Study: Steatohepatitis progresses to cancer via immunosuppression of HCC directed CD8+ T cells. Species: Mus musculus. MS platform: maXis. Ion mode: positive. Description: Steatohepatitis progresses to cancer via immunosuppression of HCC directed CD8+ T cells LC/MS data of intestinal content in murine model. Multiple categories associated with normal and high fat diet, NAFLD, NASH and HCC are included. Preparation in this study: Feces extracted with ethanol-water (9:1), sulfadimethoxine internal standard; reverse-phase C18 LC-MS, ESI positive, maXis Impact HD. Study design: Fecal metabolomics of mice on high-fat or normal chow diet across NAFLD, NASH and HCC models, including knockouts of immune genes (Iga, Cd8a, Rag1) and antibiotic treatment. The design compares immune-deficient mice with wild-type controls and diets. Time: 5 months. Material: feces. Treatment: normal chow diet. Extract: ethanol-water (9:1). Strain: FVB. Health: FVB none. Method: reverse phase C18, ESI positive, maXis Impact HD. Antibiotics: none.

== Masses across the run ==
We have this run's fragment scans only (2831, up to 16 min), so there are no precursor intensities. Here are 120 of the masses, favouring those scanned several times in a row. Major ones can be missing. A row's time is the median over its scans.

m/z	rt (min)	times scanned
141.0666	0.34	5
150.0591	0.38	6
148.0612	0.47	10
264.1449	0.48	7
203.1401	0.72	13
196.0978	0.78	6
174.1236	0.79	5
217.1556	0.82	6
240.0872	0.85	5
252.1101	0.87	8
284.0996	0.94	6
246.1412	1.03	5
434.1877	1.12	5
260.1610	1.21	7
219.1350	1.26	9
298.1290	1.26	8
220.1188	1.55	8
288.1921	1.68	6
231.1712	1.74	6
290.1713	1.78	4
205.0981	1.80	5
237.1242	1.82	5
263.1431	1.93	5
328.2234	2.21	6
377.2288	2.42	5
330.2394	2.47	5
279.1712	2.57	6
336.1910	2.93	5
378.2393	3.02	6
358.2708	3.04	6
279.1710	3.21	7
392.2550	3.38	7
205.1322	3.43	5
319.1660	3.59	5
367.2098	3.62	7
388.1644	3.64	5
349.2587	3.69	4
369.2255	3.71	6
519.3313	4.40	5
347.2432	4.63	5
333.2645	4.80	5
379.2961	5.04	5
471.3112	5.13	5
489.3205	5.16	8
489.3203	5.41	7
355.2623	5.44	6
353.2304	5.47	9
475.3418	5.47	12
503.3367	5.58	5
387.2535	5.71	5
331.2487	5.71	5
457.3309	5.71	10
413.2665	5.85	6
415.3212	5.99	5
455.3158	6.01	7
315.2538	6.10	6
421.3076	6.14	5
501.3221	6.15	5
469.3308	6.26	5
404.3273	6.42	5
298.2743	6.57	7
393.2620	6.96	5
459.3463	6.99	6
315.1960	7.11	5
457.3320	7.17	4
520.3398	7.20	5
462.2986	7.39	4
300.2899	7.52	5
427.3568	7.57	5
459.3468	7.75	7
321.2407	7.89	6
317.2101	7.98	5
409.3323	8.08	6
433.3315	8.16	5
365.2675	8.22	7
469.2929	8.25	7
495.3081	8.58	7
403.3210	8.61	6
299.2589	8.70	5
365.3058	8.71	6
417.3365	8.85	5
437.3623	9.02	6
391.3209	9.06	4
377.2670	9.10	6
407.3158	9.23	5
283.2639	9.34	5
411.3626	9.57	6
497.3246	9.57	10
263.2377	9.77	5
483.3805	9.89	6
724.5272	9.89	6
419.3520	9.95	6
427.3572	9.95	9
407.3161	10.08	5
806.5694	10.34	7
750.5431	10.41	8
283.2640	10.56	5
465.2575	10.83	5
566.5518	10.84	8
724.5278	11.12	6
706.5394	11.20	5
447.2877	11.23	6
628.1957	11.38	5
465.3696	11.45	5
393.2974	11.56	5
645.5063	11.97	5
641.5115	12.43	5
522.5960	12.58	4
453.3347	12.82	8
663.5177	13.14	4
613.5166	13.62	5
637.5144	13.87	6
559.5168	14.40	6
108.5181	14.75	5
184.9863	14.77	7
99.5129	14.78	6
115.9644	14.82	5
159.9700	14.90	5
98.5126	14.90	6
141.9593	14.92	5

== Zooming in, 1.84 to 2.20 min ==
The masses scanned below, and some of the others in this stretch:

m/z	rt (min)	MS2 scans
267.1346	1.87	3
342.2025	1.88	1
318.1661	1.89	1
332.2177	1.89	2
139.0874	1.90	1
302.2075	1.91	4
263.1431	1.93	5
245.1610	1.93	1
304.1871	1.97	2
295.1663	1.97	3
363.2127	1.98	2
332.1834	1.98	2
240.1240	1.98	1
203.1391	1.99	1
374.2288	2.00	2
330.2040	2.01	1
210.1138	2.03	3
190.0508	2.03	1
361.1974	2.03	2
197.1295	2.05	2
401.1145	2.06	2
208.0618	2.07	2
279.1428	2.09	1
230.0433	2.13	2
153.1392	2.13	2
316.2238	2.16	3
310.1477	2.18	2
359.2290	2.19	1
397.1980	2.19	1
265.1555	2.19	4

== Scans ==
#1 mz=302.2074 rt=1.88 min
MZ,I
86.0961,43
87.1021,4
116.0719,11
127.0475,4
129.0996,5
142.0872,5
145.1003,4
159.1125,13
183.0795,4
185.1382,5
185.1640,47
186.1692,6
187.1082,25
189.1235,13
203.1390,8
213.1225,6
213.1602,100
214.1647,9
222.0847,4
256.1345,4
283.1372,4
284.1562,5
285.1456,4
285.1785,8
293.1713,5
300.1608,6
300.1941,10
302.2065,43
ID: Likely formula C14H27N3O4 ([M+H]+, ion C14H28N3O4+). Confidence 0.94.
Peak formulas, by exact mass:
86.0961: C5H12N+
116.0719: C5H10NO2+
142.0872: C7H12NO2+
187.1082: C8H15N2O3+
189.1235: C8H17N2O3+
203.1390: C9H19N2O3+
213.1602: C11H21N2O2+
302.2065: C14H28N3O4+ precursor

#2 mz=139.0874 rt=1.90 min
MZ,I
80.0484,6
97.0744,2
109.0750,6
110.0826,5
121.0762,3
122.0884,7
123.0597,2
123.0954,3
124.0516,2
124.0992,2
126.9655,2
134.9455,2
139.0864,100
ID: Losses from the precursor: H2O to 121.0762. Low-mass fragments fit 121.0762 C7H9N2+.

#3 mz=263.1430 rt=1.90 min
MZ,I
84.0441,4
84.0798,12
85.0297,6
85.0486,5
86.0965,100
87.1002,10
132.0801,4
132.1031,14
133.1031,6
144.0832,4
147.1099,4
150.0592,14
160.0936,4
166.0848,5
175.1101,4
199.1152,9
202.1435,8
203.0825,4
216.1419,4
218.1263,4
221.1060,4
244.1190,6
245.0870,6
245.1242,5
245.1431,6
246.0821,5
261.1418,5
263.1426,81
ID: Likely formula C11H22N2O3S ([M+H]+, ion C11H23N2O3S+). Confidence 0.91. Likely class: Carboxylic acids and derivatives.
Peak formulas, by exact mass:
85.0297: C4H5O2+
86.0965: C5H12N+
132.1031: C6H14NO2+
150.0592: C5H12NO2S+
263.1426: C11H23N2O3S+ precursor

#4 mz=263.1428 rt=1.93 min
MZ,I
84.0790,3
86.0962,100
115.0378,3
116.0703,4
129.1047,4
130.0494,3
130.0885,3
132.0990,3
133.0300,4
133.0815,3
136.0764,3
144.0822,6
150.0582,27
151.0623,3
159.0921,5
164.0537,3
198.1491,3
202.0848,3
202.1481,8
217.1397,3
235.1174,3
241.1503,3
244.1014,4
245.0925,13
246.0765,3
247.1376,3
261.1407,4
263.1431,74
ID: Likely formula C11H22N2O3S ([M+H]+, ion C11H23N2O3S+). Confidence 0.90. Likely class: Carboxylic acids and derivatives.
Peak formulas, by exact mass:
86.0962: C5H12N+
116.0703: C5H10NO2+
133.0300: C8H5O2+
144.0822: C10H10N+
150.0582: C5H12NO2S+
159.0921: C10H11N2+
Candidates for C11H22N2O3S [M+H]+, with the chance of each:
Leu-met, CSCCC(NC(=O)C(N)CC(C)C)C(=O)O: 0.04
H-Ile-Met-OH, CCC(C)C(N)C(=O)NC(CCSC)C(=O)O: 0.03
CSCCC(NC(=O)C(N)C(C)(C)C)C(=O)O (in silico): 0.03
none of these: 0.90

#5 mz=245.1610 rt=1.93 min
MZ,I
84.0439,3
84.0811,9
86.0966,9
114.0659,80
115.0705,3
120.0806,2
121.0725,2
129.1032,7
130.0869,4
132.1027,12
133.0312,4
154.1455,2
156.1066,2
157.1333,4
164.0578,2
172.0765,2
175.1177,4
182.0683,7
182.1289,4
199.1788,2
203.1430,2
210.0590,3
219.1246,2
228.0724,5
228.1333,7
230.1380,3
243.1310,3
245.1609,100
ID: Likely formula C10H20N4O3 ([M+H]+, ion C10H21N4O3+). Confidence 0.96. Likely class: Carboxylic acids and derivatives.
Peak formulas, by exact mass:
84.0811: C5H10N+
86.0966: C5H12N+
114.0659: C4H8N3O+
129.1032: C6H13N2O+
130.0869: C6H12NO2+
132.1027: C6H14NO2+
157.1333: C8H17N2O+
182.1289: C9H16N3O+
245.1609: C10H21N4O3+ precursor
Candidates for C10H20N4O3 [M+H]+, with the chance of each:
CCC(C)C(NC(=O)CN(C)C(=N)N)C(=O)O: 0.07
CC(C)CC(NC(=O)CN(C)C(=N)N)C(=O)O: 0.05
none of these: 0.88

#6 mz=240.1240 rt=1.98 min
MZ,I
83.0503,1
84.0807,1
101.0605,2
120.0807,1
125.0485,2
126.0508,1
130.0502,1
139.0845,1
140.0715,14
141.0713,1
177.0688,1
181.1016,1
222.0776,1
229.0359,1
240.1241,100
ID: Composition C12H18NO4+; not identified further. Confidence 0.99.
Peak formulas, by exact mass:
83.0503: C5H7O+
84.0807: C5H10N+
101.0605: C5H9O2+
120.0807: C8H10N+
125.0485: C6H7NO2+•
130.0502: C5H8NO3+
140.0715: C7H10NO2+
141.0713: C11H9+
240.1241: C12H18NO4+ precursor
Candidates for C12H17NO4 [M+H]+, with the chance of each:
CCc1c(O)c(=O)ccn1CCCCC(=O)O (in silico): 0.17
none of these: 0.83

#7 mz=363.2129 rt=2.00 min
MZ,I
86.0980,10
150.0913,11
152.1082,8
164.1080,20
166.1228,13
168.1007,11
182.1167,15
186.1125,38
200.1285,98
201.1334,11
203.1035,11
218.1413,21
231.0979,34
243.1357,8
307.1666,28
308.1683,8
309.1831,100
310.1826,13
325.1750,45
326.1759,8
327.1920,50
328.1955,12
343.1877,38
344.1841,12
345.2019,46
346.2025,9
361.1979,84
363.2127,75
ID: Ion formula probably C16H31N2O7+. A better scan would help confirm this. Confidence 0.70.
Peak formulas, by exact mass:
150.0913: C9H12NO+
152.1082: C9H14NO+
164.1080: C10H14NO+
166.1228: C10H16NO+
186.1125: C9H16NO3+
200.1285: C10H18NO3+
203.1035: C8H15N2O4+
218.1413: C13H18N2O+•
231.0979: C9H15N2O5+
243.1357: C11H19N2O4+
309.1831: C16H25N2O4+
327.1920: C16H27N2O5+
345.2019: C16H29N2O6+
363.2127: C16H31N2O7+ precursor

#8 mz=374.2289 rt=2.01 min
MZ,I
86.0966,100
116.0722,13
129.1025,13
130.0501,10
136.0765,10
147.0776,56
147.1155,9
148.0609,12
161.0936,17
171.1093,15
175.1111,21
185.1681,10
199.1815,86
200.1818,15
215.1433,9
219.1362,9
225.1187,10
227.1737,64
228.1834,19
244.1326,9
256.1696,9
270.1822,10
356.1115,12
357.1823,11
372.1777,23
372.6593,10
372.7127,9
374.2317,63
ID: Likely formula C17H31N3O6 ([M+H]+, ion C17H32N3O6+). Confidence 0.84.
Peak formulas, by exact mass:
86.0966: C5H12N+
129.1025: C6H13N2O+
130.0501: C5H8NO3+
136.0765: C8H10NO+
147.0776: C5H11N2O3+
148.0609: C5H10NO4+
161.0936: C6H13N2O3+
175.1111: C10H13N3+•
199.1815: C11H23N2O+
215.1433: C15H19O+
219.1362: C9H19N2O4+
270.1822: C13H24N3O3+
374.2317: C17H32N3O6+ precursor
Candidates for C17H31N3O6 [M+H]+, with the chance of each:
Leu-Leu-Glu, CC(C)CC(N)C(=O)NC(CC(C)C)C(=O)NC(CCC(=O)O)C(=O)O: 0.29
Ile-Ile-Glu, CCC(C)C(N)C(=O)NC(C(=O)NC(CCC(=O)O)C(=O)O)C(C)CC: 0.10
Ile-Leu-Glu, CCC(C)C(N)C(=O)NC(CC(C)C)C(=O)NC(CCC(=O)O)C(=O)O: 0.10
Leu-Ile-Glu, CCC(C)C(NC(=O)C(N)CC(C)C)C(=O)NC(CCC(=O)O)C(=O)O: 0.06
none of these: 0.45

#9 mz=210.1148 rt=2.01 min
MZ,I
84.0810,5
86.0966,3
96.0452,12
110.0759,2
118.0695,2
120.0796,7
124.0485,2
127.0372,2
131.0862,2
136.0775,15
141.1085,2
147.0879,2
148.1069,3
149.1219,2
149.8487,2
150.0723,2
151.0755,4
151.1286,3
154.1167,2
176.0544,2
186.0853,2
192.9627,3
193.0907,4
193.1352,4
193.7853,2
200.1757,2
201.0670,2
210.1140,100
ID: Low-mass fragments fit 131.0862 C10H11+, 96.0452 C5H6NO+, 86.0966 C5H12N+.

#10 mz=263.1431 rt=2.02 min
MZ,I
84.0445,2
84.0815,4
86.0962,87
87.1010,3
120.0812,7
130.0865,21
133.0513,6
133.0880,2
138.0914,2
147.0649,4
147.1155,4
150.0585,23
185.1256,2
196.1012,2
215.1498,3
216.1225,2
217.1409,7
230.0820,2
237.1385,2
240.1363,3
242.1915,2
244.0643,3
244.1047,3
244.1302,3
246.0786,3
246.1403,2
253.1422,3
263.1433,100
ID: Likely formula C11H22N2O3S ([M+H]+, ion C11H23N2O3S+). Confidence 0.86. Likely class: Carboxylic acids and derivatives.
Peak formulas, by exact mass:
84.0815: C5H10N+
86.0962: C5H12N+
120.0812: C8H10N+
130.0865: C6H12NO2+
150.0585: C5H12NO2S+
263.1433: C11H23N2O3S+ precursor

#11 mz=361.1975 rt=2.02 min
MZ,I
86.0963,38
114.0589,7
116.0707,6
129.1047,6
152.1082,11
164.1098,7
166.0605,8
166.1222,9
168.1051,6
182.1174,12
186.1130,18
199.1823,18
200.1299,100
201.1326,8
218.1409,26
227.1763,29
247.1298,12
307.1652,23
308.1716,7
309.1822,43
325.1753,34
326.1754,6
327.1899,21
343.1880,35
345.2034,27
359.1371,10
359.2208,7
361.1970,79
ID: Ion formula probably C16H29N2O7+. A better scan would help confirm this. Confidence 0.72.
Peak formulas, by exact mass:
86.0963: C5H12N+
116.0707: C5H10NO2+
152.1082: C9H14NO+
182.1174: C10H16NO2+
186.1130: C9H16NO3+
199.1823: C11H23N2O+
200.1299: C10H18NO3+
218.1409: C10H20NO4+
227.1763: C12H23N2O2+
247.1298: C10H19N2O5+
307.1652: C16H23N2O4+
308.1716: C13H26NO7+
343.1880: C16H27N2O6+
361.1970: C16H29N2O7+ precursor

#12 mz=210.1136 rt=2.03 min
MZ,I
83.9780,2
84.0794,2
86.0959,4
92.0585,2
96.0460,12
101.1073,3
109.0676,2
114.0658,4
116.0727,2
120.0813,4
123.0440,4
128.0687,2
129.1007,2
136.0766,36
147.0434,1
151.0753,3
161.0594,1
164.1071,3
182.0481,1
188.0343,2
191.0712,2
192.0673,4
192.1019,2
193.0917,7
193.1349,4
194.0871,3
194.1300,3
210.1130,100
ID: Likely formula C11H15NO3 ([M+H]+, ion C11H16NO3+). Confidence 0.91.
Peak formulas, by exact mass:
86.0959: C5H12N+
120.0813: C8H10N+
123.0440: C7H7O2+
136.0766: C8H10NO+
151.0753: C9H11O2+
164.1071: C10H14NO+
192.1019: C11H14NO2+
210.1130: C11H16NO3+ precursor
Candidates for C11H15NO3 [M+H]+, with the chance of each:
Tyrosine ethyl ester, CCOC(=O)C(N)Cc1ccc(O)cc1: 0.11
none of these: 0.89

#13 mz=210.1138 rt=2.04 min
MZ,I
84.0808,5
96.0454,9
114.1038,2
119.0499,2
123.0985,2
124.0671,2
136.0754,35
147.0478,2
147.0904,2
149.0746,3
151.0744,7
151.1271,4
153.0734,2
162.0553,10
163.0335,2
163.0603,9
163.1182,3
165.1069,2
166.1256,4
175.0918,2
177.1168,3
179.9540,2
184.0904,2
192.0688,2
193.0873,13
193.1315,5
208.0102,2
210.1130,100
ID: Likely formula C11H15NO3 ([M+H]+, ion C11H16NO3+). Confidence 0.90.
Peak formulas, by exact mass:
84.0808: C5H10N+
96.0454: C5H6NO+
119.0499: C8H7O+
136.0754: C8H10NO+
162.0553: C9H8NO2+
193.0873: C11H13O3+
210.1130: C11H16NO3+ precursor
Candidates for C11H15NO3 [M+H]+, with the chance of each:
Tyrosine ethyl ester, CCOC(=O)C(N)Cc1ccc(O)cc1: 0.25
none of these: 0.75

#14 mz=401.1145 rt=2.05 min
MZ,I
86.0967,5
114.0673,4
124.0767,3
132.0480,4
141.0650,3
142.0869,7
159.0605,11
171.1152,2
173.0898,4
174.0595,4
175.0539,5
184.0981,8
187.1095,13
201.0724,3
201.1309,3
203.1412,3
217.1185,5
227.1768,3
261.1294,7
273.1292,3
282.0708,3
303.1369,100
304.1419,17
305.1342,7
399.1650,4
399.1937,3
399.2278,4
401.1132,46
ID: Composition C13H26N2O8PS+; not identified further.

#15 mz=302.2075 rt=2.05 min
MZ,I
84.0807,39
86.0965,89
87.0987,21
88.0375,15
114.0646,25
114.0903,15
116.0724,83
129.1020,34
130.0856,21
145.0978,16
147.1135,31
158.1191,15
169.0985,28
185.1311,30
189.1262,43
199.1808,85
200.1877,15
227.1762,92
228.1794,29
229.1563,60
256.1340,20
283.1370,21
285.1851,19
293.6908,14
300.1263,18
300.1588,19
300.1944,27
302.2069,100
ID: Ion formula probably C14H28N3O4+. Confidence 0.69.
Peak formulas, by exact mass:
84.0807: C5H10N+
86.0965: C5H12N+
129.1020: C6H13N2O+
145.0978: C6H13N2O2+
147.1135: C6H15N2O2+
158.1191: C8H16NO2+
169.0985: C8H13N2O2+
189.1262: C11H15N3+•
199.1808: C11H23N2O+
227.1762: C12H23N2O2+
229.1563: C11H21N2O3+
302.2069: C14H28N3O4+ precursor
Candidates for C14H27N3O4 [M+H]+, with the chance of each:
Ile-Ile-Gly, CCC(C)C(N)C(=O)NC(C(=O)NCC(=O)O)C(C)CC: 0.08
Ile-Leu-Gly, CCC(C)C(N)C(=O)NC(CC(C)C)C(=O)NCC(=O)O: 0.06
Ile-Gly-Ile, CCC(C)C(N)C(=O)NCC(=O)NC(C(=O)O)C(C)CC: 0.05
none of these: 0.81

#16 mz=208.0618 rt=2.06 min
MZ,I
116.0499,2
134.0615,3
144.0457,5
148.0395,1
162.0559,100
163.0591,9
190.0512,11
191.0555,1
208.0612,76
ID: Likely formula C10H9NO4 ([M+H]+, ion C10H10NO4+). Confidence 0.98.
Peak formulas, by exact mass:
144.0457: C9H6NO+
162.0559: C9H8NO2+
190.0512: C10H8NO3+
208.0612: C10H10NO4+ precursor
Candidates for C10H9NO4 [M+H]+, with the chance of each:
2-(6-hydroxy-2-oxo-1,3-dihydroindol-3-yl)acetic acid, O=C(O)CC1C(=O)Nc2cc(O)ccc21: 0.08
2-(7-hydroxy-2-oxo-1,3-dihydroindol-3-yl)acetic acid, O=C(O)CC1C(=O)Nc2c(O)cccc21: 0.07
2-(5-hydroxy-2-oxo-1,3-dihydroindol-3-yl)acetic acid, O=C(O)CC1C(=O)Nc2ccc(O)cc21 (in silico): 0.05
none of these: 0.80

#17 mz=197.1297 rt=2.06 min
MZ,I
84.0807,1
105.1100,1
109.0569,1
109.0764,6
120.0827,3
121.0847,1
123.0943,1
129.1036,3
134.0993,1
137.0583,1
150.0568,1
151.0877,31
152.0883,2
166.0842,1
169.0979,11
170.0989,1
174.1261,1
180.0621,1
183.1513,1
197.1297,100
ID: Ion formula probably C10H17N2O2+. Possibly formed in the source. Confidence 0.54.
Peak formulas, by exact mass:
109.0764: C6H9N2+
129.1036: C6H13N2O+
151.0877: C8H11N2O+
169.0979: C8H13N2O2+
197.1297: C10H17N2O2+ precursor

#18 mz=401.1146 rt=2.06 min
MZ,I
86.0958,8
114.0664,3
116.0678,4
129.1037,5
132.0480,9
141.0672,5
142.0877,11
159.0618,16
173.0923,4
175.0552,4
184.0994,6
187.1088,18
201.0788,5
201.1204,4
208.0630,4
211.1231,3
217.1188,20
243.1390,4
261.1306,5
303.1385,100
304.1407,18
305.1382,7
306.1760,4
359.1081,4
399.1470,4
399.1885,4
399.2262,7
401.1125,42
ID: [M+H]+ of C13H25N2O8PS; best candidate, uncertain: S-acetylphosphopantotheine, CC(=O)SCCNC(=O)CCNC(=O)C(O)C(C)(C)COP(=O)(O)O. Confidence 0.59. Likely class: Carboxylic acids and derivatives.
Peak formulas, by exact mass:
129.1037: C6H13N2O+
132.0480: C5H10NOS+
141.0672: C6H9N2O2+
142.0877: C7H12NO2+
173.0923: C7H13N2O3+
187.1088: C8H15N2O3+
303.1385: C13H23N2O4S+
401.1125: C13H26N2O8PS+ precursor
Candidates for C13H25N2O8PS [M+H]+, with the chance of each:
S-acetylphosphopantotheine, CC(=O)SCCNC(=O)CCNC(=O)C(O)C(C)(C)COP(=O)(O)O: 0.59
CC(=O)SCCNC(=O)CCNC(=O)C(O)CC(C)(C)OP(=O)(O)O: 0.03
none of these: 0.38

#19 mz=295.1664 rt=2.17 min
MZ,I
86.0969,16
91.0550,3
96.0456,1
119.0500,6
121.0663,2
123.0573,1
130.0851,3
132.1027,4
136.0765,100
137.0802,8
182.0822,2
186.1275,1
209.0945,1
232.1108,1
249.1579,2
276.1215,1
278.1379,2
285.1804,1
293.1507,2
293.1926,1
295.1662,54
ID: H-Tyr-Leu-OH, C15H22N2O4, [M+H]+, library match (level 2). SMILES CC(C)CC(NC(=O)C(N)Cc1ccc(O)cc1)C(=O)O Ambiguous: H-Tyr-Ile-OH (CCC(C)C(NC(=O)C(N)Cc1ccc(O)cc1)C(=O)O) fits too. Compound class: Organic acids and derivatives / Carboxylic acids and derivatives.
Peak formulas, by exact mass:
86.0969: C5H12N+
91.0550: C7H7+
119.0500: C8H7O+
121.0663: C8H9O+
132.1027: C6H14NO2+
136.0765: C8H10NO+
295.1662: C15H23N2O4+ precursor

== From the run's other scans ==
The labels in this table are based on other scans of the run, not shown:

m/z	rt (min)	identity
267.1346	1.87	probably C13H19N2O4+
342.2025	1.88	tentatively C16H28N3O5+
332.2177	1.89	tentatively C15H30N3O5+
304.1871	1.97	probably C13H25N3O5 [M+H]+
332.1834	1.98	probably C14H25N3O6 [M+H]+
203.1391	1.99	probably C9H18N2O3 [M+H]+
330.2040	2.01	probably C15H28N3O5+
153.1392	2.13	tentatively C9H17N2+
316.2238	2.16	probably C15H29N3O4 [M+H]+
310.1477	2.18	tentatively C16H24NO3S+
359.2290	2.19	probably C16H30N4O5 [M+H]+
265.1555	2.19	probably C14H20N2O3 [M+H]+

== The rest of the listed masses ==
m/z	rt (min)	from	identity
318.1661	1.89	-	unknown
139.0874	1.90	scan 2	unknown
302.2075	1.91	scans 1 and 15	probably C14H27N3O4 [M+H]+
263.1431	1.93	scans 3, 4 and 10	probably C11H22N2O3S [M+H]+
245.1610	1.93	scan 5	probably C10H20N4O3 [M+H]+
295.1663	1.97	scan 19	putatively H-Tyr-Leu-OH or an isomer, C15H22N2O4 [M+H]+
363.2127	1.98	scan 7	tentatively C16H31N2O7+
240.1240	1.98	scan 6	C12H18NO4+
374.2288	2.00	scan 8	probably C17H31N3O6 [M+H]+
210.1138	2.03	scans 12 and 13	probably C11H15NO3 [M+H]+
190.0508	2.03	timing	probably [M+H-H2O]+ of the molecule that gives 208.0618 (C10H9NO4)
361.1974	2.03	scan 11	tentatively C16H29N2O7+
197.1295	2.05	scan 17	tentatively C10H17N2O2+
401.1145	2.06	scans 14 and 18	tentatively S-acetylphosphopantotheine, C13H25N2O8PS [M+H]+
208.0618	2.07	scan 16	probably C10H9NO4 [M+H]+
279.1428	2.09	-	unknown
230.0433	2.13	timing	probably [M+Na]+ of the molecule that gives 208.0618 (C10H9NO4)
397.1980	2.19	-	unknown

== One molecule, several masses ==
- At 2.07 min, 3 masses probably come from one molecule, C10H9NO4: 208.0618 [M+H]+, 230.0433 [M+Na]+ and 190.0508 [M+H-H2O]+.